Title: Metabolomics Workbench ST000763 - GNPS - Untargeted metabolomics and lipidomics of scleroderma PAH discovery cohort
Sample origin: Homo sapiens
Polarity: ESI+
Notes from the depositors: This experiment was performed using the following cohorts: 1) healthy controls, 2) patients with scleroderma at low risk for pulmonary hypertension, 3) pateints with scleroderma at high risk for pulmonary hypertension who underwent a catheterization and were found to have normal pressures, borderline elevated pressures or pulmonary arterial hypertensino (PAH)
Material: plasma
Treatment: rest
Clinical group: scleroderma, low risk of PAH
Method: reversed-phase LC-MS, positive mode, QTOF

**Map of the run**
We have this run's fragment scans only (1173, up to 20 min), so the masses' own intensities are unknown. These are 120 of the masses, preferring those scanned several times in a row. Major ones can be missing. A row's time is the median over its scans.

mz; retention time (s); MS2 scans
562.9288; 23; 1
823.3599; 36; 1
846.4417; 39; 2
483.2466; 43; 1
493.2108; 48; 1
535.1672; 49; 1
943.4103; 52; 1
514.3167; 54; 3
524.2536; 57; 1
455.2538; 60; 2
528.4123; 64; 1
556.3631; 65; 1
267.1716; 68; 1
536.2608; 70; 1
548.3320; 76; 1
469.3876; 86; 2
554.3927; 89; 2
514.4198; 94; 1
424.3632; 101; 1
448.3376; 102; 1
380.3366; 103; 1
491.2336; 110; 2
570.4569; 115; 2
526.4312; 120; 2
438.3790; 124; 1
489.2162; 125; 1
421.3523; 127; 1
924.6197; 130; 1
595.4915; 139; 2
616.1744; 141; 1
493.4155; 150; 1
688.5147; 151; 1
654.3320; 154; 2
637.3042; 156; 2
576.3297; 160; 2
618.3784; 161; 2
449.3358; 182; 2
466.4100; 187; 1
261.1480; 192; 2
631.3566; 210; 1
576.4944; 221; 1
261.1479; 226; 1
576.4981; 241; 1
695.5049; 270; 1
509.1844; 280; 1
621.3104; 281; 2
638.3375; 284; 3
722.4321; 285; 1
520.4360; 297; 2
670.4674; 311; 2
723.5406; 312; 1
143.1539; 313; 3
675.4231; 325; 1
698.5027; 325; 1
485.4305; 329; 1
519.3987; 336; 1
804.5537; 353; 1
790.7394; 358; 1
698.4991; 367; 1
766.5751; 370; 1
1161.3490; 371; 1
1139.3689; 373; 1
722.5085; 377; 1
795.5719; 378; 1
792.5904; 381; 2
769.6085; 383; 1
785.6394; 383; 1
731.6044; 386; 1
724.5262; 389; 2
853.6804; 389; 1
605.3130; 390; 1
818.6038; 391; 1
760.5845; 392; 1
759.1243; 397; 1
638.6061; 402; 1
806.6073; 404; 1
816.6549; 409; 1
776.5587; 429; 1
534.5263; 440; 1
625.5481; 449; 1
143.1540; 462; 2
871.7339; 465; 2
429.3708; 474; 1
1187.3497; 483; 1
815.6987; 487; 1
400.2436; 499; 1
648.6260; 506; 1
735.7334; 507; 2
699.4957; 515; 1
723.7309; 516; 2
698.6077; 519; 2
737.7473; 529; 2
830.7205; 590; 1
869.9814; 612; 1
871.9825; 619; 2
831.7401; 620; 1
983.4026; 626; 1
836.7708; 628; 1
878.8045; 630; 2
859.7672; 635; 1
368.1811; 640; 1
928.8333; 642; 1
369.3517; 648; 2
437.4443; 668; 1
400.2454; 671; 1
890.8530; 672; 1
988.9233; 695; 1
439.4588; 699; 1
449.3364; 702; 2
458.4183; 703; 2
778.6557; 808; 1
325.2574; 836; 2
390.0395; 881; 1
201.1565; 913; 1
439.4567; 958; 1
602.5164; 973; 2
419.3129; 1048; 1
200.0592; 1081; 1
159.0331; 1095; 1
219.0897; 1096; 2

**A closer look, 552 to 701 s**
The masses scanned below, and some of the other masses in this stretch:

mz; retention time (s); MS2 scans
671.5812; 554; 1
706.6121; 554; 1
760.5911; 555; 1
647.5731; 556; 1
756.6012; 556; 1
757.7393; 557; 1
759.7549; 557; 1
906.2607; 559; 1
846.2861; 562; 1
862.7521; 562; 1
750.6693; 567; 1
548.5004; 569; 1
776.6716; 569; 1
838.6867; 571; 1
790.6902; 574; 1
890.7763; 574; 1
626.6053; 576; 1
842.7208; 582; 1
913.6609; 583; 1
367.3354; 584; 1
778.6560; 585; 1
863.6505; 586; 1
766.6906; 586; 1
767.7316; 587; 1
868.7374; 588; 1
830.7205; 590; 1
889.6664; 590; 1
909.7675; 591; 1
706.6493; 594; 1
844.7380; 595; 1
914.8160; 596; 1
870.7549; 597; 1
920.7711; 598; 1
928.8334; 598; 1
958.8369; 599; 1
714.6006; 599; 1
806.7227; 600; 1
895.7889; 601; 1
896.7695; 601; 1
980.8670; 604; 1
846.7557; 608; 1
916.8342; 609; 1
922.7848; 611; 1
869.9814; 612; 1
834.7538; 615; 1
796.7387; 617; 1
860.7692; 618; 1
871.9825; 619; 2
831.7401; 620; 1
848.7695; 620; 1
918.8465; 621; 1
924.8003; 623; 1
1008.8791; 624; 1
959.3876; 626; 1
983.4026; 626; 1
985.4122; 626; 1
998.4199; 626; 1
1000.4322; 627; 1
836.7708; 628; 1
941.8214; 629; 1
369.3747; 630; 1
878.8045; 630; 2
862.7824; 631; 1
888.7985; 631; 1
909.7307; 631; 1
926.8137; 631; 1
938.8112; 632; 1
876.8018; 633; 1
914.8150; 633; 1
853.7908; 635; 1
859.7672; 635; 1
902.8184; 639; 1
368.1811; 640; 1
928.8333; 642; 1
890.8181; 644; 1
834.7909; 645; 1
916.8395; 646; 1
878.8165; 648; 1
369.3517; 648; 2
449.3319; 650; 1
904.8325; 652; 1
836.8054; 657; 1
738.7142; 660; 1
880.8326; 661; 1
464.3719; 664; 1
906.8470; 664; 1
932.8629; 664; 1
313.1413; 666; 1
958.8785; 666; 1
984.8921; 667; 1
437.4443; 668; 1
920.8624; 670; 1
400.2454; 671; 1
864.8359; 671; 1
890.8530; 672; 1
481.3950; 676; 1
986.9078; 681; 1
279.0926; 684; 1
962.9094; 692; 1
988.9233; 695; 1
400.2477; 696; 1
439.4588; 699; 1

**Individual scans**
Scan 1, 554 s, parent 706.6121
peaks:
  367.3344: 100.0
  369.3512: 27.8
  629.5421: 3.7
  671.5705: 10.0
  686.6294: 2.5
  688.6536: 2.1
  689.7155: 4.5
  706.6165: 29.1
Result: [M+NH4]+ of CE 20:4;O, C47H76O3. A better scan would help confirm this.
Peaks: 367.3344: C27H43+ | 369.3512: C27H45+ | 706.6165: C47H80NO3+ (precursor)

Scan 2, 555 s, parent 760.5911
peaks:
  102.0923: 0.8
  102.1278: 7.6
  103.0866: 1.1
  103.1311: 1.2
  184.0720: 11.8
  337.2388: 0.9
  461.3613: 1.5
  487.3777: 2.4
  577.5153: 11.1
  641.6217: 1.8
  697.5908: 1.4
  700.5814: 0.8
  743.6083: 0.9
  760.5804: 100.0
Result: Small ions: 103.0866 C4H11N2O+, 102.1278 C6H16N+, 102.0923 C5H12NO+. No formula scored well. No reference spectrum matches.

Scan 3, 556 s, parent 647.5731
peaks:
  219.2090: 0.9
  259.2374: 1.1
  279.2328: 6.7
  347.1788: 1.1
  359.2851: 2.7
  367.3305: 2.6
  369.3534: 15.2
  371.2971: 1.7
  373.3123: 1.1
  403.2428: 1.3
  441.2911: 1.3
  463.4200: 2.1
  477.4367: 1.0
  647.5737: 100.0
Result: Probably CE 18:3, C45H74O2, as [M+H]+.
Peaks: 279.2328: C18H31O2+ | 369.3534: C27H45+ | 371.2971: C25H39O2+ | 373.3123: C25H41O2+ | 647.5737: C45H75O2+ (precursor)

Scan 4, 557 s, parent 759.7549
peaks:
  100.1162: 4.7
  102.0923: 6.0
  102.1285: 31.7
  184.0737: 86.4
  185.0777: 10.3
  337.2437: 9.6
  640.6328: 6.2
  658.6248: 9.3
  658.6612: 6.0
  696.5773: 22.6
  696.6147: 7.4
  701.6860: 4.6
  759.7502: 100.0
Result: Small ions: 102.1285 C6H16N+, 102.0923 C5H12NO+. No formula scored well. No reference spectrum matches.

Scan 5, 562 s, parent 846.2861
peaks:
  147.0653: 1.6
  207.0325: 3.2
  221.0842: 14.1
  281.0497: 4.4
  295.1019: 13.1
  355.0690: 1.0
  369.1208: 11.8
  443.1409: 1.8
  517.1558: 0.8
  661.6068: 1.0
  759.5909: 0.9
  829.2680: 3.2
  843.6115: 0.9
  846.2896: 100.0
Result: Likely siloxane background ion.

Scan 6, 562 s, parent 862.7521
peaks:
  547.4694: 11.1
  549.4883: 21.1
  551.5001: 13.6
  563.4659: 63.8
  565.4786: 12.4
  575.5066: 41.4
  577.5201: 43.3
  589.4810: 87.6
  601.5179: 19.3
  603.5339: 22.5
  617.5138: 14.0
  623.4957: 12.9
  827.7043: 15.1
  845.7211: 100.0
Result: Likely formula C53H96O7 ([M+NH4]+, ion C53H100NO7+). Likely class: Glycerolipids.
Peaks: 547.4694: C35H63O4+ | 549.4883: C35H65O4+ | 563.4659: C35H63O5+ | 575.5066: C37H67O4+ | 577.5201: C37H69O4+ | 589.4810: C37H65O5+ | 601.5179: C39H69O4+ | 603.5339: C39H71O4+ | 617.5138: C39H69O5+ | 845.7211: C53H97O7+ (loss of NH3)

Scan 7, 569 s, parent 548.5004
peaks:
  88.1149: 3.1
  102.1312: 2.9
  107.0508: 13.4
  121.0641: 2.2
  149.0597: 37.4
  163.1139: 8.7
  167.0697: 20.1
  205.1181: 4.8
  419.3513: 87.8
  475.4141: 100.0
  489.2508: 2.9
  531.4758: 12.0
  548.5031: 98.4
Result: [M+NH4]+ of C35H62O3; probably Irganox 1076, CCCCCCCCCCCCCCCCCCOC(=O)CCc1cc(C(C)(C)C)c(O)c(C(C)(C)C)c1 or a near isomer. Likely class: Fatty Acyls.
Possible structures for C35H62O3 [M+NH4]+ (probability): Irganox 1076, CCCCCCCCCCCCCCCCCCOC(=O)CCc1cc(C(C)(C)C)c(O)c(C(C)(C)C)c1 (39%) | octadecyl 3-(2,3-ditert-butyl-4-hydroxyphenyl)propanoate, CCCCCCCCCCCCCCCCCCOC(=O)CCc1ccc(O)c(C(C)(C)C)c1C(C)(C)C (3%) | something else (58%)
Peaks: 149.0597: C9H9O2+ | 167.0697: C9H11O3+ | 419.3513: C27H47O3+ | 475.4141: C31H55O3+ (loss of C4H11N) | 531.4758: C35H63O3+ (loss of NH3) | 548.5031: C35H66NO3+ (precursor)

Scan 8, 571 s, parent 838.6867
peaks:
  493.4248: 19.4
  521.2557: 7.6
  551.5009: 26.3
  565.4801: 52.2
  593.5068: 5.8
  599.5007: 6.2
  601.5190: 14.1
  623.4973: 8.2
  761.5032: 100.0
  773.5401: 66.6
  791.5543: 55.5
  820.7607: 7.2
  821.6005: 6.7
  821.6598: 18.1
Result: Tentative composition C53H92NO6+.

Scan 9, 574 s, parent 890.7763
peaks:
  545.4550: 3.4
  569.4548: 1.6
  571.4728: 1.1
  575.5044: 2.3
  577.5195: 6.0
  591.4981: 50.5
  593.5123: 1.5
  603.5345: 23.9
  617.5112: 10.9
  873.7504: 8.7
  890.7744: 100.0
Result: [M+NH4]+ of C55H100O7. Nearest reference: TG 52:3;O; the fit is partial. Sum composition; the individual chains are not resolved.
Peaks: 577.5195: C37H69O4+ | 591.4981: C37H67O5+ | 593.5123: C37H69O5+ | 603.5345: C39H71O4+ | 617.5112: C39H69O5+ | 890.7744: C55H104NO7+ (precursor)

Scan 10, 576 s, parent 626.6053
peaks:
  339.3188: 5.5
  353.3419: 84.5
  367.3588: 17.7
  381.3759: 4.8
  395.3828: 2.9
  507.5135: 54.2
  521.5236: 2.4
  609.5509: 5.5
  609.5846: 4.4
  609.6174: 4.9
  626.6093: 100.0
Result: Formula candidates: C39H80NO4+, score 0.67. If right, neutral C39H76O4, [M+NH4]+. Under C39H80NO4+: fragment formulas: 609.5846 C39H77O4+, 507.5135 C34H67O2+, 381.3759 C25H49O2+, 367.3588 C24H47O2+, 353.3419 C23H45O2+. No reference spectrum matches.

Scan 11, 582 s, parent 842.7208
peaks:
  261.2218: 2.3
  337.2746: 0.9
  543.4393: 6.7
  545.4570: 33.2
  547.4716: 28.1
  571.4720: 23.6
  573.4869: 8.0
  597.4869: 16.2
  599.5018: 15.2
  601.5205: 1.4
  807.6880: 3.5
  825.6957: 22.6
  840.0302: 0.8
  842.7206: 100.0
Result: triacylglycerol; TG 50:5; C53H92O6; [M+NH4]+.
Peaks: 261.2218: C18H29O+ | 543.4393: C35H59O4+ | 545.4570: C35H61O4+ | 547.4716: C35H63O4+ | 571.4720: C37H63O4+ | 573.4869: C37H65O4+ | 597.4869: C39H65O4+ | 599.5018: C39H67O4+ | 601.5205: C39H69O4+ | 807.6880: C53H91O5+ (loss of H2O + NH3) | 825.6957: C53H93O6+ (loss of NH3) | 842.7206: C53H96NO6+ (precursor)

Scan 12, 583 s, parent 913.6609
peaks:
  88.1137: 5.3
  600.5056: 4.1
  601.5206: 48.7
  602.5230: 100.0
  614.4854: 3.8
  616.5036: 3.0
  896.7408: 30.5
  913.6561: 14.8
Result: Tentative composition C57H94KO6+.
Peaks: 601.5206: C39H69O4+ | 602.5230: C41H71K+•

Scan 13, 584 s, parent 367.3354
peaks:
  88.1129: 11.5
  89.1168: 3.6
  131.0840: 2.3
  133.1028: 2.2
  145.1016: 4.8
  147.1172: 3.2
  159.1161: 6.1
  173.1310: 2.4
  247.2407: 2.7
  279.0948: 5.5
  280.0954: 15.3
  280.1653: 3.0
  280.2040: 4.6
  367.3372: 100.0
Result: Tentative composition C27H43+. A better scan would help confirm this.

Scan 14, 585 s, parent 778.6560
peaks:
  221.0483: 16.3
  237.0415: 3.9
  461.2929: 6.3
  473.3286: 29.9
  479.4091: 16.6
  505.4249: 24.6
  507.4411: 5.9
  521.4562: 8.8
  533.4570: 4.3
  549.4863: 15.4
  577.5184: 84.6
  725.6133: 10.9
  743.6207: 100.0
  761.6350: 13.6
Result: Mass differences fit NH3 to 761.6350, H2O + NH3 to 743.6207. No formula scored well. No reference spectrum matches.

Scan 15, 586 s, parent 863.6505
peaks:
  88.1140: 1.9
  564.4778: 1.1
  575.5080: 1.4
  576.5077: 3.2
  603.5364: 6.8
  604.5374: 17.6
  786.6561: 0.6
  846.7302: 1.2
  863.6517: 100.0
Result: Comes out with scan 11, and the two masses fit one molecule, C53H92O6, as [M+NH4]+ there and [M+K]+ here. So this ion is probably C53H92KO6+.
Peaks: 575.5080: C37H67O4+ | 576.5077: C39H69K+• | 603.5364: C39H71O4+ | 604.5374: C41H73K+• | 863.6517: C53H92KO6+ (precursor)

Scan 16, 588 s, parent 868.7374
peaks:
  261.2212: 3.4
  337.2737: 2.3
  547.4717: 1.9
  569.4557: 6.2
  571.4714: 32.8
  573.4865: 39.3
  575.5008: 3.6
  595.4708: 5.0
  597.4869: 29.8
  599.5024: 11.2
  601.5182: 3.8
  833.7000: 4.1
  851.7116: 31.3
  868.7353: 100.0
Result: triacylglycerol; TG 52:6; C55H94O6; [M+NH4]+.
Peaks: 261.2212: C18H29O+ | 337.2737: C21H37O3+ | 547.4717: C35H63O4+ | 569.4557: C37H61O4+ | 571.4714: C37H63O4+ | 573.4865: C37H65O4+ | 575.5008: C37H67O4+ | 595.4708: C39H63O4+ | 597.4869: C39H65O4+ | 599.5024: C39H67O4+ | 601.5182: C39H69O4+ | 833.7000: C55H93O5+ (loss of H2O + NH3) | 851.7116: C55H95O6+ (loss of NH3) | 868.7353: C55H98NO6+ (precursor)

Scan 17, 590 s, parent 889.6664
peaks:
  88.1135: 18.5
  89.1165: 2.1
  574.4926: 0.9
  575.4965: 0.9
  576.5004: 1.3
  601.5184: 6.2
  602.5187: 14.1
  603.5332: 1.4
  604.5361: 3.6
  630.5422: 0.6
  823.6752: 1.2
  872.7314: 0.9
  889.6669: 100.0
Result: Comes out with scan 16, and together they fit one molecule, C55H94O6, as [M+NH4]+ there and [M+K]+ here. That would make the ion C55H94KO6+.
Peaks: 575.4965: C39H68K+ | 601.5184: C39H69O4+ | 602.5187: C41H71K+• | 603.5332: C39H71O4+ | 604.5361: C41H73K+• | 889.6669: C55H94KO6+ (precursor)

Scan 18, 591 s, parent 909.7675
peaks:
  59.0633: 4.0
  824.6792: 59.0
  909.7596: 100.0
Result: Tentative composition C57H101N2O6+. Another ion of the same compound would help confirm this.
Peaks: 824.6792: C52H90NO6+ (loss of C5H11N) | 909.7596: C57H101N2O6+ (precursor)

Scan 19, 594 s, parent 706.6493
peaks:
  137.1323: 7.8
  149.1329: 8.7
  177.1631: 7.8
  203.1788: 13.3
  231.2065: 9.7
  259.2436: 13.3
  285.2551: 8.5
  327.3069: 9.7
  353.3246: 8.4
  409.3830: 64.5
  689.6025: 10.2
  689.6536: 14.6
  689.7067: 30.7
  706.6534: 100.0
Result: Composition C48H84NO2+; not identified further.
Peaks: 137.1323: C10H17+ | 149.1329: C11H17+ | 177.1631: C13H21+ | 203.1788: C15H23+ | 259.2436: C19H31+ | 327.3069: C24H39+ | 409.3830: C30H49+ | 689.6536: C48H83NO+• | 706.6534: C48H84NO2+ (precursor)

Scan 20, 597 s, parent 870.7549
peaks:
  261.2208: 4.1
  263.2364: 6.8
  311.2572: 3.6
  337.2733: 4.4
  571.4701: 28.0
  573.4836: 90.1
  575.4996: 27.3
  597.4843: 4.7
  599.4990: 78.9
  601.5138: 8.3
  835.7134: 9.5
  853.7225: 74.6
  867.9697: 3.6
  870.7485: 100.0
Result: Formula only (level 4): ion C55H100NO6+; adduct uncertain.
Peaks: 261.2208: C18H29O+ | 263.2364: C18H31O+ | 311.2572: C19H35O3+ | 337.2733: C21H37O3+ | 571.4701: C37H63O4+ | 835.7134: C55H95O5+ (loss of H2O + NH3) | 870.7485: C55H100NO6+ (precursor)

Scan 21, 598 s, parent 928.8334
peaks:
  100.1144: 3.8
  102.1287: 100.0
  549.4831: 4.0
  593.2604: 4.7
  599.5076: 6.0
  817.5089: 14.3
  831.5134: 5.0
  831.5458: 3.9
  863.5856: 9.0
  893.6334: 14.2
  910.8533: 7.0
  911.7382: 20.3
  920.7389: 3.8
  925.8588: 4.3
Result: Tentative composition C59H110NO6+. A better scan would help confirm this.
Peaks: 599.5076: C39H67O4+

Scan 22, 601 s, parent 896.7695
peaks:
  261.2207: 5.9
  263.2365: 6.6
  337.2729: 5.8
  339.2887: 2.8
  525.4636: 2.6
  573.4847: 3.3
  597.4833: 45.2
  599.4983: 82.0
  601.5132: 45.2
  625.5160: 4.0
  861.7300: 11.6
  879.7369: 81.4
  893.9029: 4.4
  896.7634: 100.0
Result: Formula only (level 4): ion C57H102NO6+; adduct uncertain.
Peaks: 261.2207: C18H29O+ | 263.2365: C18H31O+ | 337.2729: C21H37O3+ | 625.5160: C41H69O4+ | 861.7300: C57H97O5+ (loss of H2O + NH3) | 896.7634: C57H102NO6+ (precursor)

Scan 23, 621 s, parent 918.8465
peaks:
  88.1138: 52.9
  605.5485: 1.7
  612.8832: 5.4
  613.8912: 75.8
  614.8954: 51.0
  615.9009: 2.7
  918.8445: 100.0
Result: Tentative composition C58H112NO6+. A better scan would help confirm this. Some main peaks are unassigned, so the spectrum may be mixed.

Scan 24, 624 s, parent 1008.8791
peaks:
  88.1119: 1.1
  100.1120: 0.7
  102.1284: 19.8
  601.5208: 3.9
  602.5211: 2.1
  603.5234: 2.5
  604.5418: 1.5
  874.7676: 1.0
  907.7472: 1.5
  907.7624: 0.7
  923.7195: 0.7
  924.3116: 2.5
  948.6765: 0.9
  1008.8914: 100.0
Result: Small ions: 102.1284 C6H16N+, 88.1119 C5H14N+. No formula scored well. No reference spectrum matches.

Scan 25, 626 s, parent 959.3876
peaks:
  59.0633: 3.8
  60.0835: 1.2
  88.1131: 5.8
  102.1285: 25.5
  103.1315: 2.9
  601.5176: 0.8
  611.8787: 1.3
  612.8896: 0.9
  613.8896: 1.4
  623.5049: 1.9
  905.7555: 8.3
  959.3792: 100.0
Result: Small ions: 102.1285 C6H16N+, 88.1131 C5H14N+. No formula scored well. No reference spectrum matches.

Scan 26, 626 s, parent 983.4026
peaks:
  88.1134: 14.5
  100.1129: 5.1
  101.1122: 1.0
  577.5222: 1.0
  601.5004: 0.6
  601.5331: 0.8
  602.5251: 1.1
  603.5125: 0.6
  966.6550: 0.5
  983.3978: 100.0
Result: Small ions: 100.1129 C6H14N+, 88.1134 C5H14N+. No formula scored well. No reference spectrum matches.

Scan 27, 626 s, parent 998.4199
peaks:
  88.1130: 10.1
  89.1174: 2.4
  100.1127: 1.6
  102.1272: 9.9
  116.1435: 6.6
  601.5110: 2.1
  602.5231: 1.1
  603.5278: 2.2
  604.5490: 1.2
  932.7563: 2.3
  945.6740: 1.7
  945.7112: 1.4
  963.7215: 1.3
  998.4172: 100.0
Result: Small ions: 116.1435 C7H18N+, 102.1272 C6H16N+, 100.1127 C6H14N+, 88.1130 C5H14N+. No formula scored well. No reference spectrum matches.

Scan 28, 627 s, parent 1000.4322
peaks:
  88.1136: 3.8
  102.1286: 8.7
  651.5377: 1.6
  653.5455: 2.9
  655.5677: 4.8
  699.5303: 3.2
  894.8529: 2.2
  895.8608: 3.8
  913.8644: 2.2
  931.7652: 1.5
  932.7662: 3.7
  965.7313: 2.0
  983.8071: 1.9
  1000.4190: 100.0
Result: Small ions: 102.1286 C6H16N+. No formula scored well. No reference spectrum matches.

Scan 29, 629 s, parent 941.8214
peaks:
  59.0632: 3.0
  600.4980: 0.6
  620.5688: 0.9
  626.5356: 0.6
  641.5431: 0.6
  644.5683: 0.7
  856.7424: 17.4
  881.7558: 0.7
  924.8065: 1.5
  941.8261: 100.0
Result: Tentative composition C59H109N2O6+. Another ion of the same compound would help confirm this.
Peaks: 856.7424: C54H98NO6+ (loss of C5H11N) | 924.8065: C59H106NO6+ (loss of NH3) | 941.8261: C59H109N2O6+ (precursor)

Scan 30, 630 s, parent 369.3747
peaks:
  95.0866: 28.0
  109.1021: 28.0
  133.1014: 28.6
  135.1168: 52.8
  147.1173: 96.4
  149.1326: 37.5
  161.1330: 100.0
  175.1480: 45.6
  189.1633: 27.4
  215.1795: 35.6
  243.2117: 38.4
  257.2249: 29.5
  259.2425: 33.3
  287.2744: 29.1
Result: Small ions: 161.1330 C12H17+, 149.1326 C11H17+, 147.1173 C11H15+, 135.1168 C10H15+, 133.1014 C10H13+, 109.1021 C8H13+, 95.0866 C7H11+. Formula candidates: C24H49O2+, score 0.23. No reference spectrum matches.

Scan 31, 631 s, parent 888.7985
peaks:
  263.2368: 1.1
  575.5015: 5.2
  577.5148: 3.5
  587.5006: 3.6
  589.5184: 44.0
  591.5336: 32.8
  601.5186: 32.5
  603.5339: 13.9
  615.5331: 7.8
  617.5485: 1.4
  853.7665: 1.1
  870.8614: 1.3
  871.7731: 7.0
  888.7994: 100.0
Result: Lipid: TG 53:3 (C56H102O6, [M+NH4]+).
Peaks: 575.5015: C37H67O4+ | 587.5006: C38H67O4+ | 589.5184: C38H69O4+ | 591.5336: C38H71O4+ | 601.5186: C39H69O4+ | 603.5339: C39H71O4+ | 615.5331: C40H71O4+ | 871.7731: C56H103O6+ (loss of NH3) | 888.7994: C56H106NO6+ (precursor)

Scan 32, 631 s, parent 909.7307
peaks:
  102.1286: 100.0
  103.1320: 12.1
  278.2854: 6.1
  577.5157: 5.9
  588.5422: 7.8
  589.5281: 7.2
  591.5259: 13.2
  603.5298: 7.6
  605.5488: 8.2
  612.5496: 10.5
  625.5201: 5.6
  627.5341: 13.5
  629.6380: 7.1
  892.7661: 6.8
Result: Elutes with scan 31, and the two masses fit one molecule, C56H102O6, as [M+NH4]+ there and [M+K]+ here. So this ion is probably C56H102KO6+.

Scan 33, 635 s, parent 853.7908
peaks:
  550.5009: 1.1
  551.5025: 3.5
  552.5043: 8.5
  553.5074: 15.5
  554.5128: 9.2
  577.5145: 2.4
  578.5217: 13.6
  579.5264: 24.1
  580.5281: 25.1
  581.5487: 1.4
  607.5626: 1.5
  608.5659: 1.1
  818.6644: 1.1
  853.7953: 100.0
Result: No formula scored well. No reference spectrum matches. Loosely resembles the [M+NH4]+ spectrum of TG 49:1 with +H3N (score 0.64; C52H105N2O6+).

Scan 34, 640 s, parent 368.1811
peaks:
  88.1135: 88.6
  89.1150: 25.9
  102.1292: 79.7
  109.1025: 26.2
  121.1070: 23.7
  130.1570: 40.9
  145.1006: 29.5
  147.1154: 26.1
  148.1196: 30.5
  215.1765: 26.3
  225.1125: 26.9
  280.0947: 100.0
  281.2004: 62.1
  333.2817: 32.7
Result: Small ions: 109.1025 C8H13+, 102.1292 C6H16N+. No formula scored well. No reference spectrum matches.

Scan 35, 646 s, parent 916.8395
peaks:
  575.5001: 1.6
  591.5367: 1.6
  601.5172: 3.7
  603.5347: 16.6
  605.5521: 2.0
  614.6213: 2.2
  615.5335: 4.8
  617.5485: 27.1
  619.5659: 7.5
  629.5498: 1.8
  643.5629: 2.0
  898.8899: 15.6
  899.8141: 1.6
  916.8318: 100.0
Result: Tentative composition C58H110NO6+.
Peaks: 591.5367: C38H71O4+ | 601.5172: C39H69O4+ | 603.5347: C39H71O4+ | 605.5521: C39H73O4+ | 614.6213: C42H80NO+ | 615.5335: C40H71O4+ | 617.5485: C40H73O4+ | 619.5659: C40H75O4+ | 629.5498: C41H73O4+ | 643.5629: C42H75O4+ | 899.8141: C58H107O6+ (loss of NH3) | 916.8318: C58H110NO6+ (precursor)

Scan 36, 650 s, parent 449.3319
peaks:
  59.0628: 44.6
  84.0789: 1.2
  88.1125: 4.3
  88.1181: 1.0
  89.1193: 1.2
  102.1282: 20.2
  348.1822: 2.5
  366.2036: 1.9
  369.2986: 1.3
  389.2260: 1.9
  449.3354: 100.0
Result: Small ions: 102.1282 C6H16N+, 88.1125 C5H14N+. No formula scored well. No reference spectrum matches.

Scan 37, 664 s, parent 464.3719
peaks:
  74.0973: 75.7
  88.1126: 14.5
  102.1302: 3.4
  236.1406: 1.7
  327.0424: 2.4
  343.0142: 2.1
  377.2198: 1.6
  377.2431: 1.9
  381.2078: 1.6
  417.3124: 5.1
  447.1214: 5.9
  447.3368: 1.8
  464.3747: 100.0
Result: Tentative composition C28H50NO4+. Likely class: Steroids and steroid derivatives.
Peaks: 74.0973: C4H12N+ | 88.1126: C5H14N+ | 464.3747: C28H50NO4+ (precursor)

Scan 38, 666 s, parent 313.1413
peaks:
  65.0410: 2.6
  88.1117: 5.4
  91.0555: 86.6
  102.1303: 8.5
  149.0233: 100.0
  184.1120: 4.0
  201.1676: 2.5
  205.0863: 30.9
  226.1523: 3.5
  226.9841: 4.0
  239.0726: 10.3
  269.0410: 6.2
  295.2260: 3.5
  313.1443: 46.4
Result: [M+H]+ of C19H20O4; probably Benzyl butyl phthalate, CCCCOC(=O)c1ccccc1C(=O)OCc1ccccc1 or a near isomer.
Possible structures for C19H20O4 [M+H]+ (probability): Benzyl butyl phthalate, CCCCOC(=O)c1ccccc1C(=O)OCc1ccccc1 (44%) | something else (56%)
Peaks: 91.0555: C7H7+ | 149.0233: C8H5O3+ | 205.0863: C12H13O3+ | 239.0726: C15H11O3+ (loss of C4H10O) | 313.1443: C19H21O4+ (precursor)

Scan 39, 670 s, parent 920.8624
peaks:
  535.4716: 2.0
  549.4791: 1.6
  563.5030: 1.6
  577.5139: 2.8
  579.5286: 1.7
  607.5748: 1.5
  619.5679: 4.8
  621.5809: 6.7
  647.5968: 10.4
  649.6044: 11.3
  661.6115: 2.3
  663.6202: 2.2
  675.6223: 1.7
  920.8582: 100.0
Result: Composition C58H114NO6+; not identified further. Likely class: Glycerolipids.
Peaks: 535.4716: C34H63O4+ | 549.4791: C34H63NO4+• | 563.5030: C36H67O4+ | 619.5679: C40H75O4+ | 621.5809: C40H77O4+ | 647.5968: C42H79O4+ | 661.6115: C43H81O4+ | 675.6223: C43H81NO4+• | 920.8582: C58H114NO6+ (precursor)

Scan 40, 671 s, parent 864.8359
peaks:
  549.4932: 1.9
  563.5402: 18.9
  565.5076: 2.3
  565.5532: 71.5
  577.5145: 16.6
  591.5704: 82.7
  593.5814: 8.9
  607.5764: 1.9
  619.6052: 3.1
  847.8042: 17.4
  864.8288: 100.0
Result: Level 4: C55H110NO5+.
Peaks: 563.5402: C37H71O3+ | 565.5532: C37H73O3+ | 591.5704: C39H75O3+

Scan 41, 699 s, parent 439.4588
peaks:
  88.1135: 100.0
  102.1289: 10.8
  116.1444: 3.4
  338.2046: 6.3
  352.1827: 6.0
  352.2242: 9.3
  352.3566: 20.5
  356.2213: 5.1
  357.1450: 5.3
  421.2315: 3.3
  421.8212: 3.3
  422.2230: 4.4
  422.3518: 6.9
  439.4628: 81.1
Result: Small ions: 102.1289 C6H16N+, 88.1135 C5H14N+. No formula scored well. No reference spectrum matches.

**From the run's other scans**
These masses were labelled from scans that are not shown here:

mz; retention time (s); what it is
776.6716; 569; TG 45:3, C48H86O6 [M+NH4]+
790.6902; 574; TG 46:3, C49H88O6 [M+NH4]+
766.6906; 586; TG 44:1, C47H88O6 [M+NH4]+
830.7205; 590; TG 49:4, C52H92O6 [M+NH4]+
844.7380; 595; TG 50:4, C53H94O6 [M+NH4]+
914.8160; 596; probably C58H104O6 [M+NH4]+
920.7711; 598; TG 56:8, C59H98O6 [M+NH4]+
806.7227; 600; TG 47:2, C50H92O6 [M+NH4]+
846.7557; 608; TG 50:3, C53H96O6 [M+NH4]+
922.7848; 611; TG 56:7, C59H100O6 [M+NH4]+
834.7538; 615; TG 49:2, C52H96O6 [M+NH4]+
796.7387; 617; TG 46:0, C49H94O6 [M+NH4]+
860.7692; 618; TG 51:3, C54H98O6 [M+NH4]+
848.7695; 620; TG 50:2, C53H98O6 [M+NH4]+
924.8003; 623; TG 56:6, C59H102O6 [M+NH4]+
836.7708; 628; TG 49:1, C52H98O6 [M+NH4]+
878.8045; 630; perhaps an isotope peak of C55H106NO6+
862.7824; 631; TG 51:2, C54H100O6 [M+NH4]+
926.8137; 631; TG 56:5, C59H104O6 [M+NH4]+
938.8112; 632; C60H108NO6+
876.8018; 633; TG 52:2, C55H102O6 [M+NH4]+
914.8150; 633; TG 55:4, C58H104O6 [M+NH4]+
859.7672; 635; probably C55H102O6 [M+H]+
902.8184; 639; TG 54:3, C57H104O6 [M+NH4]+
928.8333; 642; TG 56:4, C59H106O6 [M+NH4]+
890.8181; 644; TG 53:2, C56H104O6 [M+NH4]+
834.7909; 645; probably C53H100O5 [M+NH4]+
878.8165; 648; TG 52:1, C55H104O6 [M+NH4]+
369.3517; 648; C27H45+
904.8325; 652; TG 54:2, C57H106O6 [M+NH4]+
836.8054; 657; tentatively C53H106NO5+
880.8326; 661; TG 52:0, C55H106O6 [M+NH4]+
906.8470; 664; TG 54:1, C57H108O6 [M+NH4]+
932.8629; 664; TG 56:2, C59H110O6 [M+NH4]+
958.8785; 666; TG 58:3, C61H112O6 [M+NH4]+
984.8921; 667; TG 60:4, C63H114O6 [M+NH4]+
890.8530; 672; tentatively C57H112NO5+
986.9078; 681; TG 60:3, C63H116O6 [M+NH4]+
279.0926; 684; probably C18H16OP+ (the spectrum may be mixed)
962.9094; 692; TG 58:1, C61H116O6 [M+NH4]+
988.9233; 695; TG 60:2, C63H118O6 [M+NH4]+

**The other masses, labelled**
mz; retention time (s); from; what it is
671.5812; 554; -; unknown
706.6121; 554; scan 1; likely CE 20:4;O, C47H76O3 [M+NH4]+
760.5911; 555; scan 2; unknown
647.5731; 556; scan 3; likely CE 18:3, C45H74O2 [M+H]+
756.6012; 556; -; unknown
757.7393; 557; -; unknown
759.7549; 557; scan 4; unknown
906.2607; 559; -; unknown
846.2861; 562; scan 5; probably a siloxane background ion
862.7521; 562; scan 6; probably C53H96O7 [M+NH4]+
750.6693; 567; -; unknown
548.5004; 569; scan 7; likely Irganox 1076 or an isomer, C35H62O3 [M+NH4]+, usually a lab contaminant
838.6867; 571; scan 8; tentatively C53H92NO6+
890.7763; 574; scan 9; tentatively TG 52:3;O or an isomer, C55H100O7 [M+NH4]+
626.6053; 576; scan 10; unknown
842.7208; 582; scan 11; TG 50:5, C53H92O6 [M+NH4]+
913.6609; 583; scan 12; tentatively C57H94KO6+
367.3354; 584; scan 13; tentatively C27H43+
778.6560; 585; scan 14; unknown
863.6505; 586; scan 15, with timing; probably [M+K]+ of the molecule that gives 842.7208 (TG 50:5)
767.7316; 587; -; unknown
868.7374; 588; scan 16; TG 52:6, C55H94O6 [M+NH4]+
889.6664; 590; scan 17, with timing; probably [M+K]+ of the molecule that gives 868.7374 (TG 52:6)
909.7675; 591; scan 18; tentatively C57H101N2O6+
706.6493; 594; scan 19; C48H84NO2+
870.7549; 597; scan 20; C55H100NO6+
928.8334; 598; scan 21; tentatively C59H110NO6+
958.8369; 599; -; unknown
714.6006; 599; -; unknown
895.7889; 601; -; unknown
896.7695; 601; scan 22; C57H102NO6+
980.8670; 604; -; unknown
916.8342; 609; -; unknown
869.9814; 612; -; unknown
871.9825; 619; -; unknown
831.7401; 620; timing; probably [M+H]+ of the molecule that gives 848.7695 (TG 50:2)
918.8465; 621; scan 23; tentatively C58H112NO6+ (the spectrum may be mixed)
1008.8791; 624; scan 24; unknown
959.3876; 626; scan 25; unknown
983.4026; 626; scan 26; unknown
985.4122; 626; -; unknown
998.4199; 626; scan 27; unknown
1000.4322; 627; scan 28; unknown
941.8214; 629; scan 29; tentatively C59H109N2O6+
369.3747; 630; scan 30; unknown
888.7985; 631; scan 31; TG 53:3, C56H102O6 [M+NH4]+
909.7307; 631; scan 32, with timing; probably [M+K]+ of the molecule that gives 888.7985 (TG 53:3)
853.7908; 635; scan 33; unknown
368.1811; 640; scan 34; unknown
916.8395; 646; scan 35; tentatively C58H110NO6+
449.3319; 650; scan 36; unknown
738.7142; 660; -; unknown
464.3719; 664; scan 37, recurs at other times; tentatively C28H50NO4+ (perhaps background, or a peak's tail)
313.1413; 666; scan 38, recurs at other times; likely Benzyl butyl phthalate or an isomer, C19H20O4 [M+H]+, usually a lab contaminant (perhaps background, or a peak's tail)
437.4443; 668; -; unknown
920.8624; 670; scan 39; C58H114NO6+
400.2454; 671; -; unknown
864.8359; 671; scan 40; C55H110NO5+
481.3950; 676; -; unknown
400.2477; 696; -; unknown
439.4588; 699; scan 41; unknown

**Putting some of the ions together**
- At 582 s, 2 masses probably come from one molecule, TG 50:5 (C53H92O6): 842.7208 [M+NH4]+ and 863.6505 [M+K]+.
- At 588 s, 2 masses probably come from one molecule, TG 52:6 (C55H94O6): 868.7374 [M+NH4]+ and 889.6664 [M+K]+.
- At 620 s, 2 masses probably come from one molecule, TG 50:2 (C53H98O6): 848.7695 [M+NH4]+ and 831.7401 [M+H]+.
- At 631 s, 2 masses probably come from one molecule, TG 53:3 (C56H102O6): 888.7985 [M+NH4]+ and 909.7307 [M+K]+.